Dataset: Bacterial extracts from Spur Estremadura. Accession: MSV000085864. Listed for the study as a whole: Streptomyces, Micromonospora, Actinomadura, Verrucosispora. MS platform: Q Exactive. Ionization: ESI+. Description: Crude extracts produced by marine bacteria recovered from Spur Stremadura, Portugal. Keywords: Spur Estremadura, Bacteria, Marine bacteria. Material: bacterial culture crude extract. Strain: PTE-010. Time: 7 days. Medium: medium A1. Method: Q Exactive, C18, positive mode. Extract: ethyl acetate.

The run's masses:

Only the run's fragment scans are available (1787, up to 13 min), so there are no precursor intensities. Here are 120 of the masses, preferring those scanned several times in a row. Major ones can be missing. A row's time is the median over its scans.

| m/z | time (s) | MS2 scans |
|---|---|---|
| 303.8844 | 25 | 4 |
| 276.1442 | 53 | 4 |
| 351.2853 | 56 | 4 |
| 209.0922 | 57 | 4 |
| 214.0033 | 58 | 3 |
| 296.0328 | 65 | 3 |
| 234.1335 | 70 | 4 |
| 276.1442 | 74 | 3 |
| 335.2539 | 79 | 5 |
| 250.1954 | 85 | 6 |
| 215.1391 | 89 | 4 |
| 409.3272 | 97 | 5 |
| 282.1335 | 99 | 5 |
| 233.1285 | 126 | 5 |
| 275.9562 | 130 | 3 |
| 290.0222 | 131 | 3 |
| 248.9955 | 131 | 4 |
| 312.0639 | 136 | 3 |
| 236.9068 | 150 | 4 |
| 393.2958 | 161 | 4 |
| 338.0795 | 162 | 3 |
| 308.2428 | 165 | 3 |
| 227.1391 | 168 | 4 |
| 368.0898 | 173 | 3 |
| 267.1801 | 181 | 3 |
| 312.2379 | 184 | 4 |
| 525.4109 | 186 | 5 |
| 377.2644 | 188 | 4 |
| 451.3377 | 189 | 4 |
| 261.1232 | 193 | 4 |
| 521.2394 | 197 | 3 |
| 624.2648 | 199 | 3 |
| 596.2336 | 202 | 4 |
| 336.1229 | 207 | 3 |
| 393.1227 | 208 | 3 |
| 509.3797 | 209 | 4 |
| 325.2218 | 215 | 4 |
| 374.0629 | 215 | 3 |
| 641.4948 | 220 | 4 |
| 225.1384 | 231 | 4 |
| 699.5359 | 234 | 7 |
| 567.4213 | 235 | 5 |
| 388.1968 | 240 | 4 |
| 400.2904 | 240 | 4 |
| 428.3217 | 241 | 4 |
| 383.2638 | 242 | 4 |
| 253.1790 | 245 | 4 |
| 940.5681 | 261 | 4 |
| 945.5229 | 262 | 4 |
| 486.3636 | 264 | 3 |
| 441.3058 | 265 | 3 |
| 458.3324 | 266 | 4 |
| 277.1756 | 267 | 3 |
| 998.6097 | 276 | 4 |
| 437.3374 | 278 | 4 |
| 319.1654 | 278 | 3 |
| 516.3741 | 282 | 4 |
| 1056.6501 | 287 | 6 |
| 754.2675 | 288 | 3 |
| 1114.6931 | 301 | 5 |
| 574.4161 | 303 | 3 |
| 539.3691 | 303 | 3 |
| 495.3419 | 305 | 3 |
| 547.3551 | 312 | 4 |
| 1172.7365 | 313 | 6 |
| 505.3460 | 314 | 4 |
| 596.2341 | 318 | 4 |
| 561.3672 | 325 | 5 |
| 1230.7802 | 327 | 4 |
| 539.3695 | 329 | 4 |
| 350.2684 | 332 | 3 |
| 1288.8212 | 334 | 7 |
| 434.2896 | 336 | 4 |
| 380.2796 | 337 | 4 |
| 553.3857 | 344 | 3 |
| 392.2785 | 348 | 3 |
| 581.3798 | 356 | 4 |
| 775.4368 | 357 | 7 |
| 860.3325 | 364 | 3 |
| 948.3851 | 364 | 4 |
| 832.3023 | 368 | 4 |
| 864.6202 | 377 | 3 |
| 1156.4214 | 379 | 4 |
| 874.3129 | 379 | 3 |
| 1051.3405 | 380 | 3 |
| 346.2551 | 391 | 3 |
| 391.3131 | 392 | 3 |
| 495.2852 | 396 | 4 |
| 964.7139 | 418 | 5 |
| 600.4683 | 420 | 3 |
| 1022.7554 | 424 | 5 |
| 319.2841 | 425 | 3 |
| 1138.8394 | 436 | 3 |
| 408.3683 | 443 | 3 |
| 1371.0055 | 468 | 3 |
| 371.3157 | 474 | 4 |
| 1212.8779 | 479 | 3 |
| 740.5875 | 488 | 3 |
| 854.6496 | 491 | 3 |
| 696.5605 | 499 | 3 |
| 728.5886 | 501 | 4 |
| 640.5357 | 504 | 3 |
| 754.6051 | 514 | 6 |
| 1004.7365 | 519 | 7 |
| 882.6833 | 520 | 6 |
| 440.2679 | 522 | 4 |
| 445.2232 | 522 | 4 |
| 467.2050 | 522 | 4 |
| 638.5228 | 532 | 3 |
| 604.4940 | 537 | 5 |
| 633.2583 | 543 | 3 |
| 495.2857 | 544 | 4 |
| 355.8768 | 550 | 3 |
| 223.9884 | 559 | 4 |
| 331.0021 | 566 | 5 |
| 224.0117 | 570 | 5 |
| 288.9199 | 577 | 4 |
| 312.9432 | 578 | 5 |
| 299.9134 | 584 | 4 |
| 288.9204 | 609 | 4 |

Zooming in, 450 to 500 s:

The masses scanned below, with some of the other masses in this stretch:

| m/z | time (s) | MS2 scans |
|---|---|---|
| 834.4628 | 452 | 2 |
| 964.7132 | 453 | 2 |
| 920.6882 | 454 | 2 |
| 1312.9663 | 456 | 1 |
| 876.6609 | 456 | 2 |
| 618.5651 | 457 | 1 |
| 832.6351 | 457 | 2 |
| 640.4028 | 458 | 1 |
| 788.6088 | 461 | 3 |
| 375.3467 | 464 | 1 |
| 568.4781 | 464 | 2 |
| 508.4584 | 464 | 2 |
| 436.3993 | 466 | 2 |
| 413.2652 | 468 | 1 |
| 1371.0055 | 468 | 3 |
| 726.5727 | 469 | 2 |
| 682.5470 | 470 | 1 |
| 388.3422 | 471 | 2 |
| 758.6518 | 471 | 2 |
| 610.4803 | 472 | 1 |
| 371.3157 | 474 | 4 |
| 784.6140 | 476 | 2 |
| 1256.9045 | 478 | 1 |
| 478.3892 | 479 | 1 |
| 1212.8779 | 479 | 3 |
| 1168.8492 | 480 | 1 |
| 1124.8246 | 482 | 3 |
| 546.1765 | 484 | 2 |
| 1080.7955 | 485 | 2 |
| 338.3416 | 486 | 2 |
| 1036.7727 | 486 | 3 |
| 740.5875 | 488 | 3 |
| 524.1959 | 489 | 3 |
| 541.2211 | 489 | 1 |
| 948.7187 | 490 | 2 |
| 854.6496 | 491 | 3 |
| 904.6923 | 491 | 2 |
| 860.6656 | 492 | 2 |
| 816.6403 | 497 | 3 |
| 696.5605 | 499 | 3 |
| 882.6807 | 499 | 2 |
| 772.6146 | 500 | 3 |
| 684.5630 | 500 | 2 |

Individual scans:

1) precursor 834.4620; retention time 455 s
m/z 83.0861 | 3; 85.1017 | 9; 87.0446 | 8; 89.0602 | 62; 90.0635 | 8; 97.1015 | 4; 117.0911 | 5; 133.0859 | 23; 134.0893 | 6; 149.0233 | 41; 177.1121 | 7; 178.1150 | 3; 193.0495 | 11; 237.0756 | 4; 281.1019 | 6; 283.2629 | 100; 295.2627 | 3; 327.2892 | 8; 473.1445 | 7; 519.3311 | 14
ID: Fragments with one fitting formula: 89.0602 C4H9O2+, 87.0446 C4H7O2+, 85.1017 C6H13+. Possible markers: 89.0602 (polyethylene glycol unit). No confident formula. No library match.

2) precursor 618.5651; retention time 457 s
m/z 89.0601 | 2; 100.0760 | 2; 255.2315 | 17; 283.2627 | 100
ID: Ion formula probably C36H76NO6+.
Peaks: 255.2315 C16H31O2+; 283.2627 C18H35O2+
Structure candidates for C36H72O6 [M+NH4]+, most likely first: 2-[2-[2-(2-dodecoxyethoxy)ethoxy]ethoxy]ethyl hexadecanoate, CCCCCCCCCCCCCCCC(=O)OCCOCCOCCOCCOCCCCCCCCCCCC 10%; CCCCCCCCCCCCCCCCCCCCCCCCCCCC(=O)OCCOCCOCCOCCO (in silico) 9%; 2-(hydroxymethyl)-6-triacontan-2-yloxyoxane-3,4,5-triol, CCCCCCCCCCCCCCCCCCCCCCCCCCCCC(C)OC1OC(CO)C(O)C(O)C1O 3%; none of these 78%

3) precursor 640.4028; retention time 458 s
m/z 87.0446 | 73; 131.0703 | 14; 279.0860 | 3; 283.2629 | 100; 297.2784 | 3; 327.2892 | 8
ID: Fragments with one fitting formula: 87.0446 C4H7O2+. Formula candidates: C34H58NO10+, score 0.16. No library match.

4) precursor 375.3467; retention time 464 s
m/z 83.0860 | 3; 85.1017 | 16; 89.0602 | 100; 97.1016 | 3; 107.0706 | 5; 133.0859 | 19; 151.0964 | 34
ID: Likely 2-[2-(2-hexadecoxyethoxy)ethoxy]ethanol, CCCCCCCCCCCCCCCCOCCOCCOCCO or a close isomer (C22H46O4, [M+H]+). Likely class: Organooxygen compounds.
Peaks: 85.1017 C6H13+; 107.0706 C4H11O3+; 151.0964 C6H15O4+

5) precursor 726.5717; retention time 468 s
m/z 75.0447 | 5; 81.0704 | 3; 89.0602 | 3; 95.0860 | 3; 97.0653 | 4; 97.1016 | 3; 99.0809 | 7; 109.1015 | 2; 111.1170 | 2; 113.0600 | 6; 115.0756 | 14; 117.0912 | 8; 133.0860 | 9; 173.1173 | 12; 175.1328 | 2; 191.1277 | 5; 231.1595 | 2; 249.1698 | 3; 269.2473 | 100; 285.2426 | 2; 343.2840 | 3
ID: Fragments with one fitting formula: 99.0809 C6H11O+. Formula candidates: C45H76NO6+, score 0.13. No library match.

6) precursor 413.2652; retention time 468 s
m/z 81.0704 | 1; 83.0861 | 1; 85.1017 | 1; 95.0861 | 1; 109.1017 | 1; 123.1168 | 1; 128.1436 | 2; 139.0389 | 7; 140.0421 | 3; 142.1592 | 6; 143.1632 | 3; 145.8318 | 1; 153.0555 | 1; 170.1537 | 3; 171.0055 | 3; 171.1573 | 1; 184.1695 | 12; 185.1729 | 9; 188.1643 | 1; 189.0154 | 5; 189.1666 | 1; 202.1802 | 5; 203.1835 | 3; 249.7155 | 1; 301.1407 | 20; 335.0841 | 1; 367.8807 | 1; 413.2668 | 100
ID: [M+Na]+ of C24H38O4; a weak lead is Dioctyl Phthalate, CCCCCCCCOC(=O)c1ccccc1C(=O)OCCCCCCCC or something close to it.

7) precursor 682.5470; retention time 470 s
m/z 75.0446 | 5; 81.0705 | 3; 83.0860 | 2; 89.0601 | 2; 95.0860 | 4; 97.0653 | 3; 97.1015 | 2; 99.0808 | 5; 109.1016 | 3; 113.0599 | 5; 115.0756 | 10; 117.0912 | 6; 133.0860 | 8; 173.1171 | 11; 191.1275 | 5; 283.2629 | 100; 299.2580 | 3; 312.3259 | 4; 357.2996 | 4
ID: Formula candidates: C36H76NO10+, score 0.11. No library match.

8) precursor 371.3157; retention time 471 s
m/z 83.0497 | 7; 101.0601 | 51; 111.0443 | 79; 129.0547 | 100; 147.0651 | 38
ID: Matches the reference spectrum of Di(2-ethylhexyl) adipate. Formula C22H42O4, ion [M+H]+, structure CCCCC(CC)COC(=O)CCCCC(=O)OCC(CC)CCCC.
Peaks: 83.0497 C5H7O+; 101.0601 C5H9O2+; 111.0443 C6H7O2+; 129.0547 C6H9O3+; 147.0651 C6H11O4+

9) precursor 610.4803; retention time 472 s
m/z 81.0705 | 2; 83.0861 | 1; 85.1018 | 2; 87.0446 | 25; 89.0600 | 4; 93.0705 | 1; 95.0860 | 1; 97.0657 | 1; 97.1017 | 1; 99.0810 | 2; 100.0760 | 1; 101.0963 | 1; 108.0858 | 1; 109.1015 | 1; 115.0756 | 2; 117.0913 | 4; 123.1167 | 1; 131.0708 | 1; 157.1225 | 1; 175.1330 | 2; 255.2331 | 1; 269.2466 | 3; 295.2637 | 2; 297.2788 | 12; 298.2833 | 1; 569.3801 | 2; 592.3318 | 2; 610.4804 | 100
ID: C37H65NNaO4+; most likely C37H65NO4 as [M+Na]+. No structure assigned. Another ion of the same compound would help confirm this.
Peaks: 81.0705 C6H9+; 85.1018 C6H13+; 87.0446 C4H7O2+; 95.0860 C7H11+; 97.1017 C7H13+; 99.0810 C6H11O+; 101.0963 C6H13O+; 115.0756 C6H11O2+; 117.0913 C6H13O2+; 157.1225 C9H17O2+; 175.1330 C9H19O3+; 269.2466 C17H33O2+; 295.2637 C19H35O2+; 297.2788 C19H37O2+; 610.4804 C37H65NNaO4+ precursor

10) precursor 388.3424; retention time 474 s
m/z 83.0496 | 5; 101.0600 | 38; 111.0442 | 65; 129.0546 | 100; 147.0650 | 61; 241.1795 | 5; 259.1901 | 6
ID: Appears at about the same time as scan 8, and together they fit one molecule, C22H42O4, as [M+H]+ there and [M+NH4]+ here. So this ion is probably C22H46NO4+.
Peaks: 83.0496 C5H7O+; 101.0600 C5H9O2+; 111.0442 C6H7O2+; 129.0546 C6H9O3+; 147.0650 C6H11O4+; 259.1901 C14H27O4+

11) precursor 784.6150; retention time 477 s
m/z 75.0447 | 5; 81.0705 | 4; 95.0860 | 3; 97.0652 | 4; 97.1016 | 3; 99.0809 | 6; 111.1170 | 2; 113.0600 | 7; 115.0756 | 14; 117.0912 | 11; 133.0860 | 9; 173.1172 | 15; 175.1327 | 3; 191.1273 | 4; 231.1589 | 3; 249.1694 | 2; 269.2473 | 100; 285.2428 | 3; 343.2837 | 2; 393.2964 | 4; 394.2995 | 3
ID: Fragments with one fitting formula: 99.0809 C6H11O+, 75.0447 C3H7O2+. No confident formula. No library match.

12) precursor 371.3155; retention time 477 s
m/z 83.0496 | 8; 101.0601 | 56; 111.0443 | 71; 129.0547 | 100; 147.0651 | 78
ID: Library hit: Di(2-ethylhexyl) adipate; C22H42O4; [M+H]+; CCCCC(CC)COC(=O)CCCCC(=O)OCC(CC)CCCC.
Peaks: 83.0496 C5H7O+; 101.0601 C5H9O2+; 111.0443 C6H7O2+; 129.0547 C6H9O3+; 147.0651 C6H11O4+

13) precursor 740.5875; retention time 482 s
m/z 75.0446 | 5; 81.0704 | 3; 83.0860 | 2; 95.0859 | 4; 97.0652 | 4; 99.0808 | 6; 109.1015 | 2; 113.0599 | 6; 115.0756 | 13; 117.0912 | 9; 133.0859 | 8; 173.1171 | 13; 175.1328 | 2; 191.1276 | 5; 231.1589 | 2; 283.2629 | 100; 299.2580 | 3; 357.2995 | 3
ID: Formula candidates: C46H78NO6+, score 0.13. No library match.

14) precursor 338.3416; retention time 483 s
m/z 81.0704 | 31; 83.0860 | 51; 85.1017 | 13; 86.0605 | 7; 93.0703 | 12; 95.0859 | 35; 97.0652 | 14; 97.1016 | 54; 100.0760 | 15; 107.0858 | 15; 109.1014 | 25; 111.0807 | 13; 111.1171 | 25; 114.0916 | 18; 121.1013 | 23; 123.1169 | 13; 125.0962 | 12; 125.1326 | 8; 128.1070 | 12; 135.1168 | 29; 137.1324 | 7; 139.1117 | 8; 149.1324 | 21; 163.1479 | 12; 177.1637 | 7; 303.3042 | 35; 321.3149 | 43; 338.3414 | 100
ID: Composition C22H44NO+; not identified further. Likely class: Fatty Acyls.
Peaks: 81.0704 C6H9+; 83.0860 C6H11+; 85.1017 C6H13+; 86.0605 C4H8NO+; 93.0703 C7H9+; 95.0859 C7H11+; 97.0652 C6H9O+; 97.1016 C7H13+; 100.0760 C5H10NO+; 107.0858 C8H11+; 109.1014 C8H13+; 111.0807 C7H11O+; 111.1171 C8H15+; 114.0916 C6H12NO+; 121.1013 C9H13+; 123.1169 C9H15+; 125.0962 C8H13O+; 125.1326 C9H17+; 128.1070 C7H14NO+; 135.1168 C10H15+; 137.1324 C10H17+; 139.1117 C9H15O+; 149.1324 C11H17+; 163.1479 C12H19+; 177.1637 C13H21+; 303.3042 C22H39+ (H2O + NH3 lost); 321.3149 C22H41O+ (NH3 lost); 338.3414 C22H44NO+ precursor

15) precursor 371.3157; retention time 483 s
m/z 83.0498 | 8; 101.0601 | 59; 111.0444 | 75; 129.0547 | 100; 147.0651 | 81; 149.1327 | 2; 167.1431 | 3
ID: Neutral formula C22H42O4 ([M+H]+); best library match Di(2-ethylhexyl) adipate, SMILES CCCCC(CC)COC(=O)CCCCC(=O)OCC(CC)CCCC.
Peaks: 83.0498 C5H7O+; 101.0601 C5H9O2+; 111.0444 C6H7O2+; 129.0547 C6H9O3+; 147.0651 C6H11O4+

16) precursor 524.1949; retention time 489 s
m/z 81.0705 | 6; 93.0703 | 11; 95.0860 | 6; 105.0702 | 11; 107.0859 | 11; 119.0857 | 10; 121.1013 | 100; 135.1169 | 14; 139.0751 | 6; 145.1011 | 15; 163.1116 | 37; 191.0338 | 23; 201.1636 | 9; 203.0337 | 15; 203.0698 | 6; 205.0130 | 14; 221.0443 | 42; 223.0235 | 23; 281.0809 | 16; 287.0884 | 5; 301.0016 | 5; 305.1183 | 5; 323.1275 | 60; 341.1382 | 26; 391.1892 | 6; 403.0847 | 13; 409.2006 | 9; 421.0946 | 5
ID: Fragments with one fitting formula: 145.1011 C11H13+, 135.1169 C10H15+, 121.1013 C9H13+, 119.0857 C9H11+, 107.0859 C8H11+, 105.0702 C8H9+, 95.0860 C7H11+, 93.0703 C7H9+, 81.0705 C6H9+. No confident formula. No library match.

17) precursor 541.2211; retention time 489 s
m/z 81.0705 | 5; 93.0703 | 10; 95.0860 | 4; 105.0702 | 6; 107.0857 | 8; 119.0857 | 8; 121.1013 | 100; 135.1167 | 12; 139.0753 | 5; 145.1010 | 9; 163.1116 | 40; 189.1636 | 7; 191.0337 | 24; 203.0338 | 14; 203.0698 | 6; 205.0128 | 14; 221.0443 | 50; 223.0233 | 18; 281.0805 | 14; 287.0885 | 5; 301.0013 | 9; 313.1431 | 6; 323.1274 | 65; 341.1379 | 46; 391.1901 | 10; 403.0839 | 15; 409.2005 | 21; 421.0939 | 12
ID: Fragments with one fitting formula: 145.1010 C11H13+, 135.1167 C10H15+, 121.1013 C9H13+, 119.0857 C9H11+, 107.0857 C8H11+, 105.0702 C8H9+, 93.0703 C7H9+, 81.0705 C6H9+. Formula candidates: C33H33O7+, score 0.31; C31H34NaO7+, score 0.08. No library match.

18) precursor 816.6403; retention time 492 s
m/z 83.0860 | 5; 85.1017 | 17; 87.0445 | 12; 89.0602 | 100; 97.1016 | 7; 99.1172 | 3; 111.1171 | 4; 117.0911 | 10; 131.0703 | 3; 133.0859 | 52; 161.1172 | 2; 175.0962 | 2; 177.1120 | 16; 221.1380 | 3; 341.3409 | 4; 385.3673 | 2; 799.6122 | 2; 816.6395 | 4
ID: C42H90NO13+; most likely C42H86O13 as [M+NH4]+. No structure assigned. Likely class: Organooxygen compounds.
Peaks: 83.0860 C6H11+; 85.1017 C6H13+; 87.0445 C4H7O2+; 89.0602 C4H9O2+; 97.1016 C7H13+; 117.0911 C6H13O2+; 133.0859 C6H13O3+; 177.1120 C8H17O4+; 816.6395 C42H90NO13+ precursor

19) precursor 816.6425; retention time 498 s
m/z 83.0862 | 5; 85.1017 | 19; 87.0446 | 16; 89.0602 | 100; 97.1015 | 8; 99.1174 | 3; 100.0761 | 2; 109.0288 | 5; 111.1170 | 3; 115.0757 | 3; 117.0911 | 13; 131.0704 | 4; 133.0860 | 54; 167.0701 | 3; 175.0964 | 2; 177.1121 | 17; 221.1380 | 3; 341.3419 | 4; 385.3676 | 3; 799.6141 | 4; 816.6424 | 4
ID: C42H90NO13+; most likely C42H86O13 as [M+NH4]+. No structure assigned. Likely class: Organooxygen compounds.
Peaks: 83.0862 C6H11+; 85.1017 C6H13+; 87.0446 C4H7O2+; 89.0602 C4H9O2+; 97.1015 C7H13+; 109.0288 C6H5O2+; 117.0911 C6H13O2+; 133.0860 C6H13O3+; 177.1121 C8H17O4+; 341.3419 C22H45O2+; 816.6424 C42H90NO13+ precursor

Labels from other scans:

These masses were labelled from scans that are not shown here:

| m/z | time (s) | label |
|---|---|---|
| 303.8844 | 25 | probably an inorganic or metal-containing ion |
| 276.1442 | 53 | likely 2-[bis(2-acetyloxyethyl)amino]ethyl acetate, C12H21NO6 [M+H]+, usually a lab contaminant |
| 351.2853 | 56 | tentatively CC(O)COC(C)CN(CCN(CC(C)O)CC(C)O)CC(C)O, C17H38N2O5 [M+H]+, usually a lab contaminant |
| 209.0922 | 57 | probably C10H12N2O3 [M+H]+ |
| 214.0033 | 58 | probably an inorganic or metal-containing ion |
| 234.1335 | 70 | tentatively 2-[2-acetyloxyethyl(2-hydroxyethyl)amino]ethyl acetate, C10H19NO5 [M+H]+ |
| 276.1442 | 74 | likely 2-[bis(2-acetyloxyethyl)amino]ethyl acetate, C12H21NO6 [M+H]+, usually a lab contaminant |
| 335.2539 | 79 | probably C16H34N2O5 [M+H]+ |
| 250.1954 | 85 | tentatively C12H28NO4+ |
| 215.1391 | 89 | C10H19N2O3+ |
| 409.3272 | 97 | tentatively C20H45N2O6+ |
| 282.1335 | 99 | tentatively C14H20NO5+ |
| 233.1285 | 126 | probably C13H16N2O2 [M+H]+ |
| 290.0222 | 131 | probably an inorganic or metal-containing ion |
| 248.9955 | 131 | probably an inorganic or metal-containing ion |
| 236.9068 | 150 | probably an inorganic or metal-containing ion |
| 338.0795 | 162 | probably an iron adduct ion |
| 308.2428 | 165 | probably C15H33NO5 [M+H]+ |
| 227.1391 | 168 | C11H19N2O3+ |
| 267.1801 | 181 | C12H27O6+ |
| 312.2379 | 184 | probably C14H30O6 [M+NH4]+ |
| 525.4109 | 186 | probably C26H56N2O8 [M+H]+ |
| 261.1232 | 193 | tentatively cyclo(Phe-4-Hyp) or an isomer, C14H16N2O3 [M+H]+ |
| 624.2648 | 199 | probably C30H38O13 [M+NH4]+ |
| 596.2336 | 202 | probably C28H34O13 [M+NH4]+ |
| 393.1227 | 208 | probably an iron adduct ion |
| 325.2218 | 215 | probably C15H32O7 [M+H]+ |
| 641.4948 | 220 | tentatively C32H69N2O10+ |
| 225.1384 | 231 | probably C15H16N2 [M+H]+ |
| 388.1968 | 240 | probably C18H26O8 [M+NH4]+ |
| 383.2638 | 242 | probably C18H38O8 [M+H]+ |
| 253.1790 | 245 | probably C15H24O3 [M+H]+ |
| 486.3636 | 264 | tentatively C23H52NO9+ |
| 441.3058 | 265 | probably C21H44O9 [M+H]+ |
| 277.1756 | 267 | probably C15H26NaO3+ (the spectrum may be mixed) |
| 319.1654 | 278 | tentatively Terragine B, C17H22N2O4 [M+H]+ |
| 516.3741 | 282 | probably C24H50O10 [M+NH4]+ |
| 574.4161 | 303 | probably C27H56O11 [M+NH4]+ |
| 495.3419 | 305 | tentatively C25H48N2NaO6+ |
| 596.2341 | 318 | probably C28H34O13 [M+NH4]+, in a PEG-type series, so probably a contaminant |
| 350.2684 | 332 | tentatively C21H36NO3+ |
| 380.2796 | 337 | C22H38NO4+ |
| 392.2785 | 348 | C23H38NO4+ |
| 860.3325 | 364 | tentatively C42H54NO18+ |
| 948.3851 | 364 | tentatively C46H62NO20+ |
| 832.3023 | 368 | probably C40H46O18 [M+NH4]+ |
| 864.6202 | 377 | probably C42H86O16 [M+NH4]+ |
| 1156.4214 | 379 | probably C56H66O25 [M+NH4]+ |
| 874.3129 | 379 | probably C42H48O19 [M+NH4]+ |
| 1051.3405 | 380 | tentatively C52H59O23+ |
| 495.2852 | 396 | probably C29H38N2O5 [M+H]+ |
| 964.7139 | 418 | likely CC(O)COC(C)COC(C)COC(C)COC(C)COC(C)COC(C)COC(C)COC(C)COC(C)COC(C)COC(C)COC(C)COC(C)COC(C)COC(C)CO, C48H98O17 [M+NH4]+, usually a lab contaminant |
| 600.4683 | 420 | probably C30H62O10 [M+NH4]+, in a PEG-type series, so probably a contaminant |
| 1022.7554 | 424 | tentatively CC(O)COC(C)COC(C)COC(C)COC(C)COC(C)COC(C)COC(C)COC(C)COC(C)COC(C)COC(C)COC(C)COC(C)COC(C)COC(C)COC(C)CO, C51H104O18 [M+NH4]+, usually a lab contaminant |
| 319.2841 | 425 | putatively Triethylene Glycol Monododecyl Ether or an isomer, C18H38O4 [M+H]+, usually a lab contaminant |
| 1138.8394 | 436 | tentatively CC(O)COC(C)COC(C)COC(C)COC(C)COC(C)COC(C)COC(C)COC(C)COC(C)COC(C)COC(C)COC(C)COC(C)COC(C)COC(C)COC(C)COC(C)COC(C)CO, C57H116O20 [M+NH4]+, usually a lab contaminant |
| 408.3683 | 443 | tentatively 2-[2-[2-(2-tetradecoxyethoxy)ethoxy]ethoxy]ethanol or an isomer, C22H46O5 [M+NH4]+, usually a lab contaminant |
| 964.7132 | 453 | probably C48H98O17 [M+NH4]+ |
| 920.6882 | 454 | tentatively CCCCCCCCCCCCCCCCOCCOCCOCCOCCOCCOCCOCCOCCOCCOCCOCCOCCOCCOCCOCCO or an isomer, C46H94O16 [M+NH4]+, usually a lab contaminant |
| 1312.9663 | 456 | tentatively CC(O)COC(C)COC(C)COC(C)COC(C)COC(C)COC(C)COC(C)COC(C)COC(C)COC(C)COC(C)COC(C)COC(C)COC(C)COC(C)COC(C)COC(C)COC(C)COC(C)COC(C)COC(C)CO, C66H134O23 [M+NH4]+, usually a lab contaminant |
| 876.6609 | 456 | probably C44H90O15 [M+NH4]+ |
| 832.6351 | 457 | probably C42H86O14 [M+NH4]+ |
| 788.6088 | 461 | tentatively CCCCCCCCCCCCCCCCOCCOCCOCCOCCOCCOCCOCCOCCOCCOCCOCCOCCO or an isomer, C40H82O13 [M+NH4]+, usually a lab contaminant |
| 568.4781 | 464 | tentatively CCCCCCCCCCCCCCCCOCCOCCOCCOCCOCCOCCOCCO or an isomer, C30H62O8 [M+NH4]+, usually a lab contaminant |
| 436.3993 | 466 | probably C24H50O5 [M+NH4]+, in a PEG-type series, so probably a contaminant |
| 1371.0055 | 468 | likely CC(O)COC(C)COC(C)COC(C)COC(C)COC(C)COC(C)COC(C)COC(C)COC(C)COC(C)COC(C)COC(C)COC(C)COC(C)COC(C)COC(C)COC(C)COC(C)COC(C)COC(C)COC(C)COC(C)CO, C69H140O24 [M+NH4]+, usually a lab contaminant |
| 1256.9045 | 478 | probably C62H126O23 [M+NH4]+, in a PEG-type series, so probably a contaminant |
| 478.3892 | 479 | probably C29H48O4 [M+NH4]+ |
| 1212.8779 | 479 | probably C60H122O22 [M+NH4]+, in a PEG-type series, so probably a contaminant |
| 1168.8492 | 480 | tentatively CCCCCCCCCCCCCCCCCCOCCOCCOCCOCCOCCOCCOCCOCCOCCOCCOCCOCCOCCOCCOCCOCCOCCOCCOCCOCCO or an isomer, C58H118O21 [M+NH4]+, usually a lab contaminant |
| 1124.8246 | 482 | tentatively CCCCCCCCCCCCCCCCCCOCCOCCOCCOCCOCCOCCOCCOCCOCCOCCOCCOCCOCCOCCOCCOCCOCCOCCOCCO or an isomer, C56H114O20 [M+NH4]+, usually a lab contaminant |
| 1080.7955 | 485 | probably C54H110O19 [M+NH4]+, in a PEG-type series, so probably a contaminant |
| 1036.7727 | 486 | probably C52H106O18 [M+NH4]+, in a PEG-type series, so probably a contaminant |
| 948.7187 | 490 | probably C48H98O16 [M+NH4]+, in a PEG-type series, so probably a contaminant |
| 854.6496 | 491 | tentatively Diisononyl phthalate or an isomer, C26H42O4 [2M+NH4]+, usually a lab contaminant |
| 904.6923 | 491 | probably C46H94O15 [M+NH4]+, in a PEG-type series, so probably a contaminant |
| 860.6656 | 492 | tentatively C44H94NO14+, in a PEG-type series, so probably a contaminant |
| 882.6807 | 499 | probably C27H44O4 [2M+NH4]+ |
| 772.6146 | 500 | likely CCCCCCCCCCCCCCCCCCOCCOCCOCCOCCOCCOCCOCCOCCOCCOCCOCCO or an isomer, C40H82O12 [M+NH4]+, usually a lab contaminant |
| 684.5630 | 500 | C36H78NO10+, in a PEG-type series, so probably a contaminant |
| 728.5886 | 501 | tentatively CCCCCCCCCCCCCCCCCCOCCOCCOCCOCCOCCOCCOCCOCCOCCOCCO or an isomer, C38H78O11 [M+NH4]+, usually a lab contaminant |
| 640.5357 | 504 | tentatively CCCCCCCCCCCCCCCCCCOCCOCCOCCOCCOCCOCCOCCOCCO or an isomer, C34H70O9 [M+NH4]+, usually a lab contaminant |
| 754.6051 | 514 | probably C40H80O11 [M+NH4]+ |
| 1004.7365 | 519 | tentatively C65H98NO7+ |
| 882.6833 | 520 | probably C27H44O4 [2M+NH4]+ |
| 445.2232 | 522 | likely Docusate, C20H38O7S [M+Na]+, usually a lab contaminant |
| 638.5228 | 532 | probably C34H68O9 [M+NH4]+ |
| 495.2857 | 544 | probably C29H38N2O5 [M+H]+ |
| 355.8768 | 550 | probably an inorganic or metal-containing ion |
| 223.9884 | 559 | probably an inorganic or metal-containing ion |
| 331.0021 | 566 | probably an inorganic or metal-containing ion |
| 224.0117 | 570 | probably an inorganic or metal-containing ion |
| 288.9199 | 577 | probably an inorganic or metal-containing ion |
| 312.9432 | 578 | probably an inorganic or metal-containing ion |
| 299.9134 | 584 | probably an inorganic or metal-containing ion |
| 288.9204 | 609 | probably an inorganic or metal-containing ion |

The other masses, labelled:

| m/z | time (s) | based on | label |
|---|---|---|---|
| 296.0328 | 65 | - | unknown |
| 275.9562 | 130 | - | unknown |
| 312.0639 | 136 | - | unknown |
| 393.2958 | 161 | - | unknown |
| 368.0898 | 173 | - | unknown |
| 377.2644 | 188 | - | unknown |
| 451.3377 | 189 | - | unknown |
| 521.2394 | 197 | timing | probably [2M+H]+ of the molecule that gives 261.1232 (tentatively cyclo(Phe-4-Hyp) or an isomer) |
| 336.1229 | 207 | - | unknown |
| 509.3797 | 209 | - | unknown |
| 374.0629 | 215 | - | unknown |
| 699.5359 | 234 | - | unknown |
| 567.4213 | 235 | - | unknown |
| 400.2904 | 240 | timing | probably [M+NH4]+ of the molecule that gives 383.2638 (C18H38O8) |
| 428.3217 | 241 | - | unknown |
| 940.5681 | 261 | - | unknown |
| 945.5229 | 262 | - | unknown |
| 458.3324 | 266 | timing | probably [M+NH4]+ of the molecule that gives 441.3058 (C21H44O9) |
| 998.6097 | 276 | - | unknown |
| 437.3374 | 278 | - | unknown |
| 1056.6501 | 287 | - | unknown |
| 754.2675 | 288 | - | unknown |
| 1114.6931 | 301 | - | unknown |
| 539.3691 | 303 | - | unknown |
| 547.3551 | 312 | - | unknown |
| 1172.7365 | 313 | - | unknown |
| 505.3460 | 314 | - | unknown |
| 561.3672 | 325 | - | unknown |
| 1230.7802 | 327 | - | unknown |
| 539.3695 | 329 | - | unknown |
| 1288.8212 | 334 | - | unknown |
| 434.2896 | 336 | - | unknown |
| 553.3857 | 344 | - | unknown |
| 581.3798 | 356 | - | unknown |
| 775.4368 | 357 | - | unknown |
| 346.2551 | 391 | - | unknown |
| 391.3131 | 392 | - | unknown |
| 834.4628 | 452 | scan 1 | unknown |
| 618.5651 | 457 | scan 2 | tentatively C36H76NO6+ |
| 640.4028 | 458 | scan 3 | unknown |
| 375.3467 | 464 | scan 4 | likely 2-[2-(2-hexadecoxyethoxy)ethoxy]ethanol or an isomer, C22H46O4 [M+H]+, usually a lab contaminant |
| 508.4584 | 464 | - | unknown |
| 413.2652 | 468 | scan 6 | tentatively Dioctyl Phthalate or an isomer, C24H38O4 [M+Na]+, usually a lab contaminant |
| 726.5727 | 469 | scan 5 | unknown |
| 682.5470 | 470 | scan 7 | unknown |
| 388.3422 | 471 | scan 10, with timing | probably [M+NH4]+ of the molecule that gives 371.3157 (putatively Di(2-ethylhexyl) adipate), usually a lab contaminant |
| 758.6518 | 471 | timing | probably [2M+NH4]+ of the molecule that gives 371.3157 (putatively Di(2-ethylhexyl) adipate), usually a lab contaminant |
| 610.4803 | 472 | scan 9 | probably C37H65NO4 [M+Na]+ |
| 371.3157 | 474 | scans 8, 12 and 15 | putatively Di(2-ethylhexyl) adipate, C22H42O4 [M+H]+, usually a lab contaminant |
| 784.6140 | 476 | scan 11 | unknown |
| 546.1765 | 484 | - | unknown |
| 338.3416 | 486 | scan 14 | C22H44NO+ |
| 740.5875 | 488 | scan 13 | unknown |
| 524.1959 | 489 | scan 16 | unknown |
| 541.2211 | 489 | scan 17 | unknown |
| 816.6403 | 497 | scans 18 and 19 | probably C42H86O13 [M+NH4]+, in a PEG-type series, so probably a contaminant |
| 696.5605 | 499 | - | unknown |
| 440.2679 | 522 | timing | probably [M+NH4]+ of the molecule that gives 445.2232 (likely Docusate), usually a lab contaminant |
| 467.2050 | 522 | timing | probably [M+2Na-H]+ of the molecule that gives 445.2232 (likely Docusate), usually a lab contaminant |
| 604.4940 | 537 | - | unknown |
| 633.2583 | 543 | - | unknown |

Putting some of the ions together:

- At 193 s, 2 masses probably come from one molecule, tentatively cyclo(Phe-4-Hyp) or an isomer (C14H16N2O3): 261.1232 [M+H]+ and 521.2394 [2M+H]+.
- At 242 s, 2 masses probably come from one molecule, C18H38O8: 383.2638 [M+H]+ and 400.2904 [M+NH4]+.
- At 265 s, 2 masses probably come from one molecule, C21H44O9: 441.3058 [M+H]+ and 458.3324 [M+NH4]+.
- At 474 s, 3 masses probably come from one molecule, putatively Di(2-ethylhexyl) adipate (C22H42O4), usually a lab contaminant: 371.3157 [M+H]+, 388.3422 [M+NH4]+ and 758.6518 [2M+NH4]+.
- At 522 s, 3 masses probably come from one molecule, likely Docusate (C20H38O7S), usually a lab contaminant: 445.2232 [M+Na]+, 440.2679 [M+NH4]+ and 467.2050 [M+2Na-H]+.